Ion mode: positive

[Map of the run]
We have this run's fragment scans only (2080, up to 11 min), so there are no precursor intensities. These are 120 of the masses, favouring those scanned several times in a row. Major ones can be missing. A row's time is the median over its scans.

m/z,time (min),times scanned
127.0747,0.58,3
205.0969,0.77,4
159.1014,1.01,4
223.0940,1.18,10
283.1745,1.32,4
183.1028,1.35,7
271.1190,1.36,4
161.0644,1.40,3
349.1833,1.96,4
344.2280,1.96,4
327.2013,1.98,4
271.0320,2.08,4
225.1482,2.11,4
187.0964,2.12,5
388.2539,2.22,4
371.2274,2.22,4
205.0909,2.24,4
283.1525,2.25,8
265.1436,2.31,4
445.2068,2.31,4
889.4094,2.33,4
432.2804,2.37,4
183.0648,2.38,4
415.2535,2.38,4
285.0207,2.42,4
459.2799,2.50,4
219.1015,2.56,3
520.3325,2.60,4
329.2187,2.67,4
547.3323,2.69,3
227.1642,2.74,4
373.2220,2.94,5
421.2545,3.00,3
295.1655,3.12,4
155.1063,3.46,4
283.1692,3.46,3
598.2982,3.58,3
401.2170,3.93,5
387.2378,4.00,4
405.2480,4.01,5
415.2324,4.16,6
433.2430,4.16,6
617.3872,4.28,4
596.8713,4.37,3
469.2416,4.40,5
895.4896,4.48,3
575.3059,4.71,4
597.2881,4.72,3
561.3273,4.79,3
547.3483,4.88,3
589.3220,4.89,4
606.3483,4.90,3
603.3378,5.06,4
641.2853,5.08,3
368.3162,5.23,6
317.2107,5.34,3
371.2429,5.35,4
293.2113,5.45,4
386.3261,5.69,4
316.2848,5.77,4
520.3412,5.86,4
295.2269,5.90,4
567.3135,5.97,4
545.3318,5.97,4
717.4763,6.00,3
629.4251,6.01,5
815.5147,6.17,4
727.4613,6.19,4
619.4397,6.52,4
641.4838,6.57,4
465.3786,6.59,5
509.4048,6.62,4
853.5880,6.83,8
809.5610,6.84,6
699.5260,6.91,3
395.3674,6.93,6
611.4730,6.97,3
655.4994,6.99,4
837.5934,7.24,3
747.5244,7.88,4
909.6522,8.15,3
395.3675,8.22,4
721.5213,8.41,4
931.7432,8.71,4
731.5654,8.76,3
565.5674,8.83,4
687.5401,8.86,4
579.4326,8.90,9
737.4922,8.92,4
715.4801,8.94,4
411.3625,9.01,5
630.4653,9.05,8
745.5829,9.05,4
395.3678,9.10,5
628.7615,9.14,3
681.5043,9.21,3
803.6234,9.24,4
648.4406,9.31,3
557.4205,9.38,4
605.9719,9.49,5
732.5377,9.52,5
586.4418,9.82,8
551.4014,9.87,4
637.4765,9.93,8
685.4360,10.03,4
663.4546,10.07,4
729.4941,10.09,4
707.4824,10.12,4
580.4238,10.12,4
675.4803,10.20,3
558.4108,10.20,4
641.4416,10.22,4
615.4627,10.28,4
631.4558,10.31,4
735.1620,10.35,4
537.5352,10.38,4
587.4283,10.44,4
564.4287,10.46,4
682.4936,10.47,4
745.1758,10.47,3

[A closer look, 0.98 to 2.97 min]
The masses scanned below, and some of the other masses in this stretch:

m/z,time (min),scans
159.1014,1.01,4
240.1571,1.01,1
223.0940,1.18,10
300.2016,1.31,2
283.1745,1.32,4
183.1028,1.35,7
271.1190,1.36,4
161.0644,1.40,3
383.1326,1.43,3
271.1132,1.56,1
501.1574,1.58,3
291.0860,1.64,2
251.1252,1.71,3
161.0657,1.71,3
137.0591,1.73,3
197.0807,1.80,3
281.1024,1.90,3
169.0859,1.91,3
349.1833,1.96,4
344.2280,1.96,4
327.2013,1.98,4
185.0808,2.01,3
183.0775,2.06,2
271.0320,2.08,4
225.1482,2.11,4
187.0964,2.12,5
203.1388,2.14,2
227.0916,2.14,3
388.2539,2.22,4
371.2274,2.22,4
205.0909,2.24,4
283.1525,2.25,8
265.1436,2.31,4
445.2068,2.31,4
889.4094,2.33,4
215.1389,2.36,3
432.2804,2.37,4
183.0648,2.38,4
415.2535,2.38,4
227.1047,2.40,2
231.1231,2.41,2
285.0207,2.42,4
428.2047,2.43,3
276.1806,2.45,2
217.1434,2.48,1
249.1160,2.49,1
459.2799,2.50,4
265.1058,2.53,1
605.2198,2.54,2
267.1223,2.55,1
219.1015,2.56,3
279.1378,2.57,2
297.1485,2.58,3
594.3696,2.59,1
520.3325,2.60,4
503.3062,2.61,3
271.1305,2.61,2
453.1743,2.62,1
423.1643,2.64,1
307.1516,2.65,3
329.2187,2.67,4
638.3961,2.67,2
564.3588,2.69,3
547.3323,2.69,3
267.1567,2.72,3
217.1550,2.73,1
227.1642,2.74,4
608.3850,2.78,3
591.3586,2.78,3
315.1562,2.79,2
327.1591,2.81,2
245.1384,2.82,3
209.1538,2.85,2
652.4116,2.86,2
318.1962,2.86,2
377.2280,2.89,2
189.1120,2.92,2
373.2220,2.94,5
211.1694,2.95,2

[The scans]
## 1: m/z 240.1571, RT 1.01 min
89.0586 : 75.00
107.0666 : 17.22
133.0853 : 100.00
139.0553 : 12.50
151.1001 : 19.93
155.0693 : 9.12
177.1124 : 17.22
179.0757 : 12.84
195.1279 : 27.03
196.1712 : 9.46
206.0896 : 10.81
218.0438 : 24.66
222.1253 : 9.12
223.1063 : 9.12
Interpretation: Small ions: 155.0693 C8H11O3+, 133.0853 C6H13O3+. Often a marker: 133.0853 (polyethylene glycol unit); isomers are possible. Formula: undetermined. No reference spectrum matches.

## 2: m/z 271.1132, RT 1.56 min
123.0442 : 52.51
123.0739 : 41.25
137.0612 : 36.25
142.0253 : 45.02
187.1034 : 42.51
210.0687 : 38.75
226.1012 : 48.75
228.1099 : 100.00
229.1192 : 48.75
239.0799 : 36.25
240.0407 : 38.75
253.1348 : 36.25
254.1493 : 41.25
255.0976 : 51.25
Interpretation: Small ions: 123.0442 C7H7O2+. Formula: undetermined. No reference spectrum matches.

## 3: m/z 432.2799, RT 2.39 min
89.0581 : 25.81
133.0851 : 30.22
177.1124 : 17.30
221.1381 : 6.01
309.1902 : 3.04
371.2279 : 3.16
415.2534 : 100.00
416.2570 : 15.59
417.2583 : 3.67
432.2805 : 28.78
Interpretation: [M+NH4]+ of C18H38O10, probably Nonaethylene glycol, OCCOCCOCCOCCOCCOCCOCCOCCOCCO. (p = 0.87). Class: Organooxygen compounds.
Assigned peaks:
- m/z 432.2805 C18H42NO10+ (precursor)
- m/z 415.2534 C18H39O10+
- m/z 221.1381 C10H21O5+ from *CCOCCOCCOCCOCCO
- m/z 177.1124 C8H17O4+ from *CCOCCOCCOCCO
- m/z 133.0851 C6H13O3+ from *CCOCCOCCO
Structure candidates for C18H38O10 [M+NH4]+, most likely first:
- Nonaethylene glycol, OCCOCCOCCOCCOCCOCCOCCOCCOCCO (0.87)
- none of these (0.13)

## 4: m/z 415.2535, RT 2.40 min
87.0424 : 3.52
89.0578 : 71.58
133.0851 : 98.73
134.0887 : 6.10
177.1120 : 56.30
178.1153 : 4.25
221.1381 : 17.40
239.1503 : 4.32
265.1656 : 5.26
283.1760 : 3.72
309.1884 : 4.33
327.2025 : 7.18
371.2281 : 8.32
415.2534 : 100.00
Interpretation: Appears at about the same time as scan 3, and together they fit one molecule, C18H38O10, as [M+NH4]+ there and [M+H]+ here. [M+H]+, C18H38O10, OCCOCCOCCOCCOCCOCCOCCOCCOCCO, Nonaethylene glycol [level 2] Stereochemistry is not determined. Compound class: Organooxygen compounds.
Assigned peaks:
- m/z 415.2534 C18H39O10+ (precursor)
- m/z 221.1381 C10H21O5+ from *CCOCCOCCOCCOCCO
- m/z 177.1120 C8H17O4+ from *CCOCCOCCOCCO
- m/z 133.0851 C6H13O3+ from *CCOCCOCCO

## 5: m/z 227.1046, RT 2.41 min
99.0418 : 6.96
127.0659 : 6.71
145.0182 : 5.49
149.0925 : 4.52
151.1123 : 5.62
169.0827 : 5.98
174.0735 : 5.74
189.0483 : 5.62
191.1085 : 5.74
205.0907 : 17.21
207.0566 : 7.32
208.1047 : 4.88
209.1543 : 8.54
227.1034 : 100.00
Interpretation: Formula: undetermined. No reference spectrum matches.

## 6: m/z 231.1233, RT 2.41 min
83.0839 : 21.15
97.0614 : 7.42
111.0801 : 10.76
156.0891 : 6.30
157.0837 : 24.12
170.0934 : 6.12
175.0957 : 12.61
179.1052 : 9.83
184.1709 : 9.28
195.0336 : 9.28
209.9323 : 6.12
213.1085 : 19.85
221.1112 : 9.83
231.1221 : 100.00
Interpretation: Ion formula C11H19O5+; adduct and structure open. A better scan would help confirm this.

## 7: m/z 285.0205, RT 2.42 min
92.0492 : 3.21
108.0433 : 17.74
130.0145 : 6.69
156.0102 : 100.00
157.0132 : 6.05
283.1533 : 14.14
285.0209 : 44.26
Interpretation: [M+H]+ of C10H9ClN4O2S; best candidate, uncertain: Sulfachloropyridazine, Nc1ccc(S(=O)(=O)Nc2ccc(Cl)nn2)cc1. (p = 0.52). Class: Benzene and substituted derivatives. A better scan would help confirm this.
Assigned peaks:
- m/z 285.0209 C10H10ClN4O2S+ (precursor)
- m/z 156.0102 C6H6NO2S+
- m/z 108.0433 C6H6NO+
Structure candidates for C10H9ClN4O2S [M+H]+, most likely first:
- Sulfachloropyridazine, Nc1ccc(S(=O)(=O)Nc2ccc(Cl)nn2)cc1 (0.52)
- Sulfaclozine, Nc1ccc(S(=O)(=O)Nc2cncc(Cl)n2)cc1 (0.34)
- sulfachlorpyrazine, Nc1ccc(S(=O)(=O)Nc2cnc(Cl)cn2)cc1 (0.03)
- none of these (0.11)

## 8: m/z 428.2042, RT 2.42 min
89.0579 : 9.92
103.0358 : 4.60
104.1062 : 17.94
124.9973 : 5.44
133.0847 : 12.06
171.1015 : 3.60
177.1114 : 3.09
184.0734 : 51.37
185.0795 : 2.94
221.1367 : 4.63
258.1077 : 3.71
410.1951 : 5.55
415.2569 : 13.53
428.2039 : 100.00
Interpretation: Likely the lipid LPC 9:1;O2 (C17H34NO9P, [M+H]+). (p = 0.85).
Assigned peaks:
- m/z 428.2039 C17H35NO9P+ (precursor)
- m/z 221.1367 C10H21O5+
- m/z 184.0734 C5H15NO4P+
- m/z 177.1114 C8H17O4+
- m/z 171.1015 C9H15O3+
- m/z 133.0847 C6H13O3+
- m/z 104.1062 C5H14NO+

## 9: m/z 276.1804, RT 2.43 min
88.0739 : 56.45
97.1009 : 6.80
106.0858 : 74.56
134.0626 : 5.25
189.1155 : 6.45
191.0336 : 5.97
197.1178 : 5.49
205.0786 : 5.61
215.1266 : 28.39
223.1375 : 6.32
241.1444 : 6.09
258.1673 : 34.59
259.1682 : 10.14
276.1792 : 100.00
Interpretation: Ion C13H26NO5+, likely [M+H]+ of C13H25NO5; structure open. A better scan would help confirm this. (p = 0.76).
Assigned peaks:
- m/z 276.1792 C13H26NO5+ (precursor)
- m/z 215.1266 C11H19O4+
- m/z 106.0858 C4H12NO2+
- m/z 97.1009 C7H13+
Structure candidates for C13H25NO5 [M+H]+, most likely first:
- O=C(O)CCCCCCCC(=O)N(CCO)CCO (in silico) (0.18)
- none of these (0.82)

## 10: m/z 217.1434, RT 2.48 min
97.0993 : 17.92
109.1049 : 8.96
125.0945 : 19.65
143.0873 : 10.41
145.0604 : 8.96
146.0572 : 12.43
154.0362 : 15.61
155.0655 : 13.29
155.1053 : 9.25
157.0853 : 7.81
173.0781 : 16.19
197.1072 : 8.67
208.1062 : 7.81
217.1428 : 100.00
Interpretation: Tentative composition C11H21O4+.

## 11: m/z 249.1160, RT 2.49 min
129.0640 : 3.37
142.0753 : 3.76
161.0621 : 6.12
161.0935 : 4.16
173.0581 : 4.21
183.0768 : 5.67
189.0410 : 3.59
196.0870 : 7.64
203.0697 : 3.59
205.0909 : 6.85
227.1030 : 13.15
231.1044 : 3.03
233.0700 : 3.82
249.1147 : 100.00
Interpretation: Mass differences fit H2O to 231.1044. Formula: undetermined. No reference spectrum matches.

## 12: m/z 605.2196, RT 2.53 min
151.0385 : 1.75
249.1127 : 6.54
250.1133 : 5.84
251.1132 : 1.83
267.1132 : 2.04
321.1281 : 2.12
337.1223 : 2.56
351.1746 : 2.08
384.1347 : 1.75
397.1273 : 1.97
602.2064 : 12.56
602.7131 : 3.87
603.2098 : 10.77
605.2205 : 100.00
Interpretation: Ion formula C28H38NaO13+; adduct and structure open. A better scan would help confirm this.

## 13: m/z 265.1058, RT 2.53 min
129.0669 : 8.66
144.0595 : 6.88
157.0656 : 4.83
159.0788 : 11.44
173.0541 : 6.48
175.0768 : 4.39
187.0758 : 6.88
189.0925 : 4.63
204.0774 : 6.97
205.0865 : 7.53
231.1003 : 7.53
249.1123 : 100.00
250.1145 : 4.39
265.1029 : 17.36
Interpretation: Tentative composition C14H17O5+. A better scan would help confirm this.

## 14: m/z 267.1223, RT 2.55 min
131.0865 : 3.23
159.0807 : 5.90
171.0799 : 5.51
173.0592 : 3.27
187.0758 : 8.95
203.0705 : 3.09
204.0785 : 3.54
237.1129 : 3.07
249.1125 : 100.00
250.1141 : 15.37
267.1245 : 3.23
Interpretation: Ion C14H19O5+, likely [M+H]+ of C14H18O5; structure open.

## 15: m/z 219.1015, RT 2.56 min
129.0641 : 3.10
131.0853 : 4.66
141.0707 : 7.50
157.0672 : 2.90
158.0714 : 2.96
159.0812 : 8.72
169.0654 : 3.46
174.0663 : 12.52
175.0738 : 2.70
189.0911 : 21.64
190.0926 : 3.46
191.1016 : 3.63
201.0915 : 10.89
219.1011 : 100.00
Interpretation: Ion formula C13H15O3+; adduct and structure open. A better scan would help confirm this.

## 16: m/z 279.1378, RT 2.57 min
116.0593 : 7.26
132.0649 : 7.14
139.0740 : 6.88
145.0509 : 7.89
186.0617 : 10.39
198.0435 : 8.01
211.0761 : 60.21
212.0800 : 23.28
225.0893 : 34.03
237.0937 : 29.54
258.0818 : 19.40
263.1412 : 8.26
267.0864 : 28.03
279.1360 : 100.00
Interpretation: Ion formula C19H19O2+; adduct and structure open. A better scan would help confirm this.

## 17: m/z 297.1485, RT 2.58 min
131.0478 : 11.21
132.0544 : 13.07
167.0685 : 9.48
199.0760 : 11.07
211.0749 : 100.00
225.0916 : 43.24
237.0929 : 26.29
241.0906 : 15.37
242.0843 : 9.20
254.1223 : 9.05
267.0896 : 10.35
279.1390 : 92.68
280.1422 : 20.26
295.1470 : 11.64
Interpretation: Ion formula C19H21O3+; adduct and structure open. A better scan would help confirm this.

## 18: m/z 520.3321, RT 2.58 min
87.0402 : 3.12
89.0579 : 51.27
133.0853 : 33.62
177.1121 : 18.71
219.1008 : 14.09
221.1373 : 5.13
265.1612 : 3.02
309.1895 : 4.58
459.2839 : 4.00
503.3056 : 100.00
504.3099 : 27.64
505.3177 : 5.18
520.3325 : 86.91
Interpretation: [M+NH4]+ of C22H46O12, probably undecaethylene glycol, OCCOCCOCCOCCOCCOCCOCCOCCOCCOCCOCCO. (p = 0.71). Class: Organooxygen compounds. A better scan would help confirm this.
Assigned peaks:
- m/z 520.3325 C22H50NO12+ (precursor)
- m/z 503.3056 C22H47O12+
- m/z 221.1373 C10H21O5+ from *CCOCCOCCOCCOCCO
- m/z 219.1008 C13H15O3+
- m/z 177.1121 C8H17O4+ from *CCOCCOCCOCCO
- m/z 133.0853 C6H13O3+ from *CCOCCOCCO
Structure candidates for C22H46O12 [M+NH4]+, most likely first:
- undecaethylene glycol, OCCOCCOCCOCCOCCOCCOCCOCCOCCOCCOCCO (0.71)
- none of these (0.29)

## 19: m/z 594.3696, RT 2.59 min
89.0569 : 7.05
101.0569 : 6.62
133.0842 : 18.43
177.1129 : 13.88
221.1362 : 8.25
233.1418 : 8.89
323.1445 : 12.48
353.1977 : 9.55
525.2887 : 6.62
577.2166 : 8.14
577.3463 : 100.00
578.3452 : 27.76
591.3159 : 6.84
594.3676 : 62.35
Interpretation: Ion formula C25H56NO14+; adduct and structure open. A better scan would help confirm this.

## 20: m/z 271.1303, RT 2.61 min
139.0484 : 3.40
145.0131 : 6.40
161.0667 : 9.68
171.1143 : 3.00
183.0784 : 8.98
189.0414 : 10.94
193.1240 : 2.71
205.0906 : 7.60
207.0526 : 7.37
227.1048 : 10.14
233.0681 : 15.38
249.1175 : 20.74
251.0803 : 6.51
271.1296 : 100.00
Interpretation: Tentative composition C15H20NaO3+. A better scan would help confirm this.

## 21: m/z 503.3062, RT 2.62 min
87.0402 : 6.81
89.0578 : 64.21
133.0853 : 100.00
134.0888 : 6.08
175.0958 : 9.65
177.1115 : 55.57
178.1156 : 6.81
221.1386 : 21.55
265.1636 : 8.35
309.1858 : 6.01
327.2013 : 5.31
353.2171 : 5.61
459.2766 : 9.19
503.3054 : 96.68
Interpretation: Appears at about the same time as scan 18, and together they fit one molecule, C22H46O12, as [M+NH4]+ there and [M+H]+ here. undecaethylene glycol, OCCOCCOCCOCCOCCOCCOCCOCCOCCOCCOCCO; C22H46O12, [M+H]+. No standard was run. (p = 0.95). Class: Organooxygen compounds.
Assigned peaks:
- m/z 503.3054 C22H47O12+ (precursor)
- m/z 327.2013 C14H31O8+ from *OCCOCCOCCOCCOCCOCCOCCO
- m/z 265.1636 C12H25O6+ from *CCOCCOCCOCCOCCOCCO
- m/z 177.1115 C8H17O4+ from *CCOCCOCCOCCO
- m/z 175.0958 C8H15O4+
- m/z 133.0853 C6H13O3+ from *CCOCCOCCO
Structure candidates for C22H46O12 [M+H]+, most likely first:
- undecaethylene glycol, OCCOCCOCCOCCOCCOCCOCCOCCOCCOCCOCCO (0.95)
- none of these (0.05)

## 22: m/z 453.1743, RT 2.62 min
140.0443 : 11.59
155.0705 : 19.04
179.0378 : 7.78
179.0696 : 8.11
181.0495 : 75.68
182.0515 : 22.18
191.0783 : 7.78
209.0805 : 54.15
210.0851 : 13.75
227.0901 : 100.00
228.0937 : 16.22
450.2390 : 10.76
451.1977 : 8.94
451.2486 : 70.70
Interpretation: Tentative composition C22H29O10+. A better scan would help confirm this. (p = 0.81).
Assigned peaks:
- m/z 227.0901 C11H15O5+
- m/z 209.0805 C11H13O4+
- m/z 181.0495 C9H9O4+
- m/z 179.0696 C10H11O3+
- m/z 155.0705 C8H11O3+

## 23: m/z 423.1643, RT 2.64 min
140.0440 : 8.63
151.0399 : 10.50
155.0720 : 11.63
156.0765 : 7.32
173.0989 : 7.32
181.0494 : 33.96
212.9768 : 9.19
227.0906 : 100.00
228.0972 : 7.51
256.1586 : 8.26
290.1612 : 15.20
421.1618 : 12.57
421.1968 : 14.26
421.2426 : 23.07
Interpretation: Tentative composition C21H27O9+. (p = 0.82).
Assigned peaks:
- m/z 227.0906 C11H15O5+
- m/z 181.0494 C9H9O4+

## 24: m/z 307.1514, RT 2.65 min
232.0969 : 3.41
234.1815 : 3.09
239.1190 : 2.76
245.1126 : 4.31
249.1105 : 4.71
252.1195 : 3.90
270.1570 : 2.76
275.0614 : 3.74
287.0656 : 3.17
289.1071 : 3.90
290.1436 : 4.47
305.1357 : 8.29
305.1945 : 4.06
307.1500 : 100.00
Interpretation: Tentative composition C15H24NaO5+.

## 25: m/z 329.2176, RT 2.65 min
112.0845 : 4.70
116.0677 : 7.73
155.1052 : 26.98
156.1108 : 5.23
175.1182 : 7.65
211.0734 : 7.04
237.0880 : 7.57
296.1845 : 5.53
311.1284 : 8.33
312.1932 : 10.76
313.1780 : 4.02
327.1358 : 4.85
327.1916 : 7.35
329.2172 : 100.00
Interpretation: Ion formula C15H29N4O4+; adduct and structure open. A better scan would help confirm this.

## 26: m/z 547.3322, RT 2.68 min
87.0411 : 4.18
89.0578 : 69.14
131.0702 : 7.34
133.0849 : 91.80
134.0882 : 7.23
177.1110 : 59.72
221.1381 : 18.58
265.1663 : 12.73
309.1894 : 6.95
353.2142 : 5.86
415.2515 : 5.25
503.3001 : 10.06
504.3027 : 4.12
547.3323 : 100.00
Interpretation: [M+H]+ of C24H50O13, probably dodecaethylene glycol, OCCOCCOCCOCCOCCOCCOCCOCCOCCOCCOCCOCCO. (p = 0.71). Class: Organooxygen compounds.
Assigned peaks:
- m/z 547.3323 C24H51O13+ (precursor)
- m/z 415.2515 C18H39O10+ from *OCCOCCOCCOCCOCCOCCOCCOCCOCCO
- m/z 309.1894 C14H29O7+ from *CCOCCOCCOCCOCCOCCOCCO
- m/z 221.1381 C10H21O5+ from *CCOCCOCCOCCOCCO
- m/z 177.1110 C8H17O4+ from *CCOCCOCCOCCO
- m/z 133.0849 C6H13O3+ from *CCOCCOCCO
- m/z 131.0702 C6H11O3+
Structure candidates for C24H50O13 [M+H]+, most likely first:
- dodecaethylene glycol, OCCOCCOCCOCCOCCOCCOCCOCCOCCOCCOCCOCCO (0.71)
- none of these (0.29)

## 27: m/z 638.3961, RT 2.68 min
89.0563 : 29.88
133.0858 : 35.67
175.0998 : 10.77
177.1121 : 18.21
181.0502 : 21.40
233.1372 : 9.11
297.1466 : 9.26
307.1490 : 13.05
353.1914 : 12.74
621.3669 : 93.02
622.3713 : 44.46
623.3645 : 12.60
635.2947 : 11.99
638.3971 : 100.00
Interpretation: Tentative composition C27H60NO15+. A better scan would help confirm this.

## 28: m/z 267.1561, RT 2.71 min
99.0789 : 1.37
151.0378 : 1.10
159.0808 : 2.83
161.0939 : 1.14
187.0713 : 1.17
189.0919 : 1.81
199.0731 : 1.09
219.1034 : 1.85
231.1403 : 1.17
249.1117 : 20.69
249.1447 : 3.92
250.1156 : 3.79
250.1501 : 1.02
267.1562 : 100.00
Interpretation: Ion formula C13H24NaO4+; adduct and structure open.

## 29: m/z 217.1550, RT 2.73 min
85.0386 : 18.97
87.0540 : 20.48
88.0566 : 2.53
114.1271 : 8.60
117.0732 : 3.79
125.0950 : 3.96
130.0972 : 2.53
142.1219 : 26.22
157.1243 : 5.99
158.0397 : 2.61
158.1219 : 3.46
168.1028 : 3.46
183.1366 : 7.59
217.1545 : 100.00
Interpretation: Tentative composition C10H21N2O3+. (p = 0.82).
Assigned peaks:
- m/z 217.1545 C10H21N2O3+ (precursor)
- m/z 142.1219 C8H16NO+
- m/z 125.0950 C8H13O+
- m/z 114.1271 C7H16N+
- m/z 87.0540 C3H7N2O+
- m/z 85.0386 C3H5N2O+

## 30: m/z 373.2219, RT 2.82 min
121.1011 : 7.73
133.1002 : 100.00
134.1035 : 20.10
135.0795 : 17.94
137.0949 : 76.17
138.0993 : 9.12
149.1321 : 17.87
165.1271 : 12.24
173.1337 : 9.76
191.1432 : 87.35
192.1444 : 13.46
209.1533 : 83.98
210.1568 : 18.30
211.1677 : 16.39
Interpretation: Ion C19H33O7+, likely [M+H]+ of C19H32O7; structure open. (p = 0.97).
Assigned peaks:
- m/z 211.1677 C13H23O2+
- m/z 209.1533 C13H21O2+
- m/z 191.1432 C13H19O+
- m/z 165.1271 C11H17O+
- m/z 149.1321 C11H17+
- m/z 137.0949 C9H13O+
- m/z 135.0795 C9H11O+
- m/z 133.1002 C10H13+
- m/z 121.1011 C9H13+

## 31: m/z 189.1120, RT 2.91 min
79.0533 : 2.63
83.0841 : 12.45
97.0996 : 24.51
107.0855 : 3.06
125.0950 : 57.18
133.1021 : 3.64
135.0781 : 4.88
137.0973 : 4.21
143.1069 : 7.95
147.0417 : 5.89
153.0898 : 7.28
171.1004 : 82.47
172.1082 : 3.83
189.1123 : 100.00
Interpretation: Azelaic acid, C9H16O4, [M+H]+, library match (level 2). SMILES C(=O)(O)CCCCCCCC(=O)O In shorthand, FA 9:1;O2. No standard was run, so an isomer is possible. Compound class: Lipids and lipid-like molecules / Fatty Acyls.
Assigned peaks:
- m/z 189.1123 C9H17O4+ (precursor)
- m/z 171.1004 C9H15O3+
- m/z 153.0898 C9H13O2+
- m/z 143.1069 C8H15O2+
- m/z 125.0950 C8H13O+
- m/z 107.0855 C8H11+

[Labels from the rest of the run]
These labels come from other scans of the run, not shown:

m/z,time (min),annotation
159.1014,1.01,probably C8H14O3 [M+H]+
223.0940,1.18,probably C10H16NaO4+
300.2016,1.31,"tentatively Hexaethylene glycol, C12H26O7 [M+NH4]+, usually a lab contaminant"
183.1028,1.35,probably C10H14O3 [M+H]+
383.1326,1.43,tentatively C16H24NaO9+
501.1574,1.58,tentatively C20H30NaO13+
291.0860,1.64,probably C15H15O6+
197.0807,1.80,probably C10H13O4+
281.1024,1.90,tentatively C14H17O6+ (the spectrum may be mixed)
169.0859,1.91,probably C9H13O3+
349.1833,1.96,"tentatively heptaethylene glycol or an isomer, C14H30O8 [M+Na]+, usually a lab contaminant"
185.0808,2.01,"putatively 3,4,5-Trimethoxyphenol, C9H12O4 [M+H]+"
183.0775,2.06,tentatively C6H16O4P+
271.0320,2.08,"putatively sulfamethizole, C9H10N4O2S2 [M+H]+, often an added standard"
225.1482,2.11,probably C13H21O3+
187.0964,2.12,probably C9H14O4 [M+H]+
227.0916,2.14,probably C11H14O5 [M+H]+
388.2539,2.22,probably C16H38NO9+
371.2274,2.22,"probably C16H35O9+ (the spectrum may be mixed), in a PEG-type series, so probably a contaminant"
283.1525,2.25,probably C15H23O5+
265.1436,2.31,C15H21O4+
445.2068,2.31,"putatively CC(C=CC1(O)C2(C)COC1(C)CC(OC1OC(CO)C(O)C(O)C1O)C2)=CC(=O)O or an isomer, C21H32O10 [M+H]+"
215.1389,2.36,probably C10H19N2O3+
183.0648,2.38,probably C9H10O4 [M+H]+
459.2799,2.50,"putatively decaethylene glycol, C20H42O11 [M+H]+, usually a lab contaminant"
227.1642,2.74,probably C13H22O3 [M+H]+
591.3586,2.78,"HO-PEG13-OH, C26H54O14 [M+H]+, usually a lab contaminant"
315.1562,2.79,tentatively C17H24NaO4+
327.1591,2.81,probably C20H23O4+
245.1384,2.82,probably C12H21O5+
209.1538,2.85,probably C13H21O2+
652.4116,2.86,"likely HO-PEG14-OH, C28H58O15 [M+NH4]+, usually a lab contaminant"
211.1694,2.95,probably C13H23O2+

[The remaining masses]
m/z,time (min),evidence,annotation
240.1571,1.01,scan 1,unassigned
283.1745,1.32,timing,"probably [M+H]+ of the molecule that gives 300.2016 (tentatively Hexaethylene glycol), usually a lab contaminant"
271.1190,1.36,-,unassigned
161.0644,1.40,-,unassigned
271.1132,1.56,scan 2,unassigned
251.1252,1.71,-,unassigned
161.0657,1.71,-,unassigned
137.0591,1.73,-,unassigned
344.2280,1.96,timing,"probably [M+NH4]+ of the molecule that gives 349.1833 (tentatively heptaethylene glycol or an isomer), usually a lab contaminant"
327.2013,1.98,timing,"probably [M+H]+ of the molecule that gives 349.1833 (tentatively heptaethylene glycol or an isomer), usually a lab contaminant"
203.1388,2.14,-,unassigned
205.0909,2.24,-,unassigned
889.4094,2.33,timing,probably [2M+H]+ of the molecule that gives 445.2068 (C21H32O10)
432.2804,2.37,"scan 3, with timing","probably [M+NH4]+ of the molecule that gives 415.2535 (putatively Nonaethylene glycol), usually a lab contaminant"
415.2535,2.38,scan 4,"putatively Nonaethylene glycol, C18H38O10 [M+H]+, usually a lab contaminant"
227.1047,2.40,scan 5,unassigned
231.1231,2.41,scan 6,probably C11H19O5+
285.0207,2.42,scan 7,"tentatively Sulfachloropyridazine, C10H9ClN4O2S [M+H]+, often an added standard"
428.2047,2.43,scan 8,"likely LPC 9:1;O2, C17H34NO9P [M+H]+"
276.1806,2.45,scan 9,probably C13H25NO5 [M+H]+
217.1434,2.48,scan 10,tentatively C11H21O4+
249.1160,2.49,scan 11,unassigned
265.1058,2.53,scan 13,tentatively C14H17O5+
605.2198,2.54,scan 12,probably C28H38NaO13+
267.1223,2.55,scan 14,probably C14H18O5 [M+H]+
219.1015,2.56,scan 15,probably C13H15O3+
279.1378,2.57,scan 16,probably C19H19O2+
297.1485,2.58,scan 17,probably C19H21O3+
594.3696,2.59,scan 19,probably C25H56NO14+
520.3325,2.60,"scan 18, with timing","probably [M+NH4]+ of the molecule that gives 503.3062 (undecaethylene glycol), usually a lab contaminant"
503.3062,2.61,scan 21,"undecaethylene glycol, C22H46O12 [M+H]+, usually a lab contaminant"
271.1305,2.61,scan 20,tentatively C15H20NaO3+
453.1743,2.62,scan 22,tentatively C22H29O10+
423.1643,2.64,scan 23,tentatively C21H27O9+
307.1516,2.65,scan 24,tentatively C15H24NaO5+
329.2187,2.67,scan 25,probably C15H29N4O4+
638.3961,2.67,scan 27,tentatively C27H60NO15+
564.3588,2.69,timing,"probably [M+NH4]+ of the molecule that gives 547.3323 (likely dodecaethylene glycol), usually a lab contaminant"
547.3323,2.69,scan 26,"likely dodecaethylene glycol, C24H50O13 [M+H]+, usually a lab contaminant"
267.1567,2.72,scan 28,probably C13H24NaO4+
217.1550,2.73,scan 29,tentatively C10H21N2O3+
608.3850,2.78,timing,"probably [M+NH4]+ of the molecule that gives 591.3586 (HO-PEG13-OH), usually a lab contaminant"
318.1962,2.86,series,"likely a PEG-type polymer or detergent, in a series with steps of C2H4O"
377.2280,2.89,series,"likely a PEG-type polymer or detergent, in a series with steps of C2H4O"
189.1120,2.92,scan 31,"putatively Azelaic acid, C9H16O4 [M+H]+"
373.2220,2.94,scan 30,probably C19H32O7 [M+H]+

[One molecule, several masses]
- At 1.31 min, 2 masses probably come from one molecule, tentatively Hexaethylene glycol (C12H26O7), usually a lab contaminant: 300.2016 [M+NH4]+ and 283.1745 [M+H]+.
- At 1.96 min, 3 masses probably come from one molecule, tentatively heptaethylene glycol or an isomer (C14H30O8), usually a lab contaminant: 349.1833 [M+Na]+, 327.2013 [M+H]+ and 344.2280 [M+NH4]+.
- At 2.31 min, 2 masses probably come from one molecule, putatively CC(C=CC1(O)C2(C)COC1(C)CC(OC1OC(CO)C(O)C(O)C1O)C2)=CC(=O)O or an isomer (C21H32O10): 445.2068 [M+H]+ and 889.4094 [2M+H]+.
- At 2.38 min, 2 masses probably come from one molecule, putatively Nonaethylene glycol (C18H38O10), usually a lab contaminant: 415.2535 [M+H]+ and 432.2804 [M+NH4]+.
- At 2.61 min, 2 masses probably come from one molecule, undecaethylene glycol (C22H46O12), usually a lab contaminant: 503.3062 [M+H]+ and 520.3325 [M+NH4]+.
- At 2.69 min, 2 masses probably come from one molecule, likely dodecaethylene glycol (C24H50O13), usually a lab contaminant: 547.3323 [M+H]+ and 564.3588 [M+NH4]+.
- At 2.78 min, 2 masses probably come from one molecule, HO-PEG13-OH (C26H54O14), usually a lab contaminant: 591.3586 [M+H]+ and 608.3850 [M+NH4]+.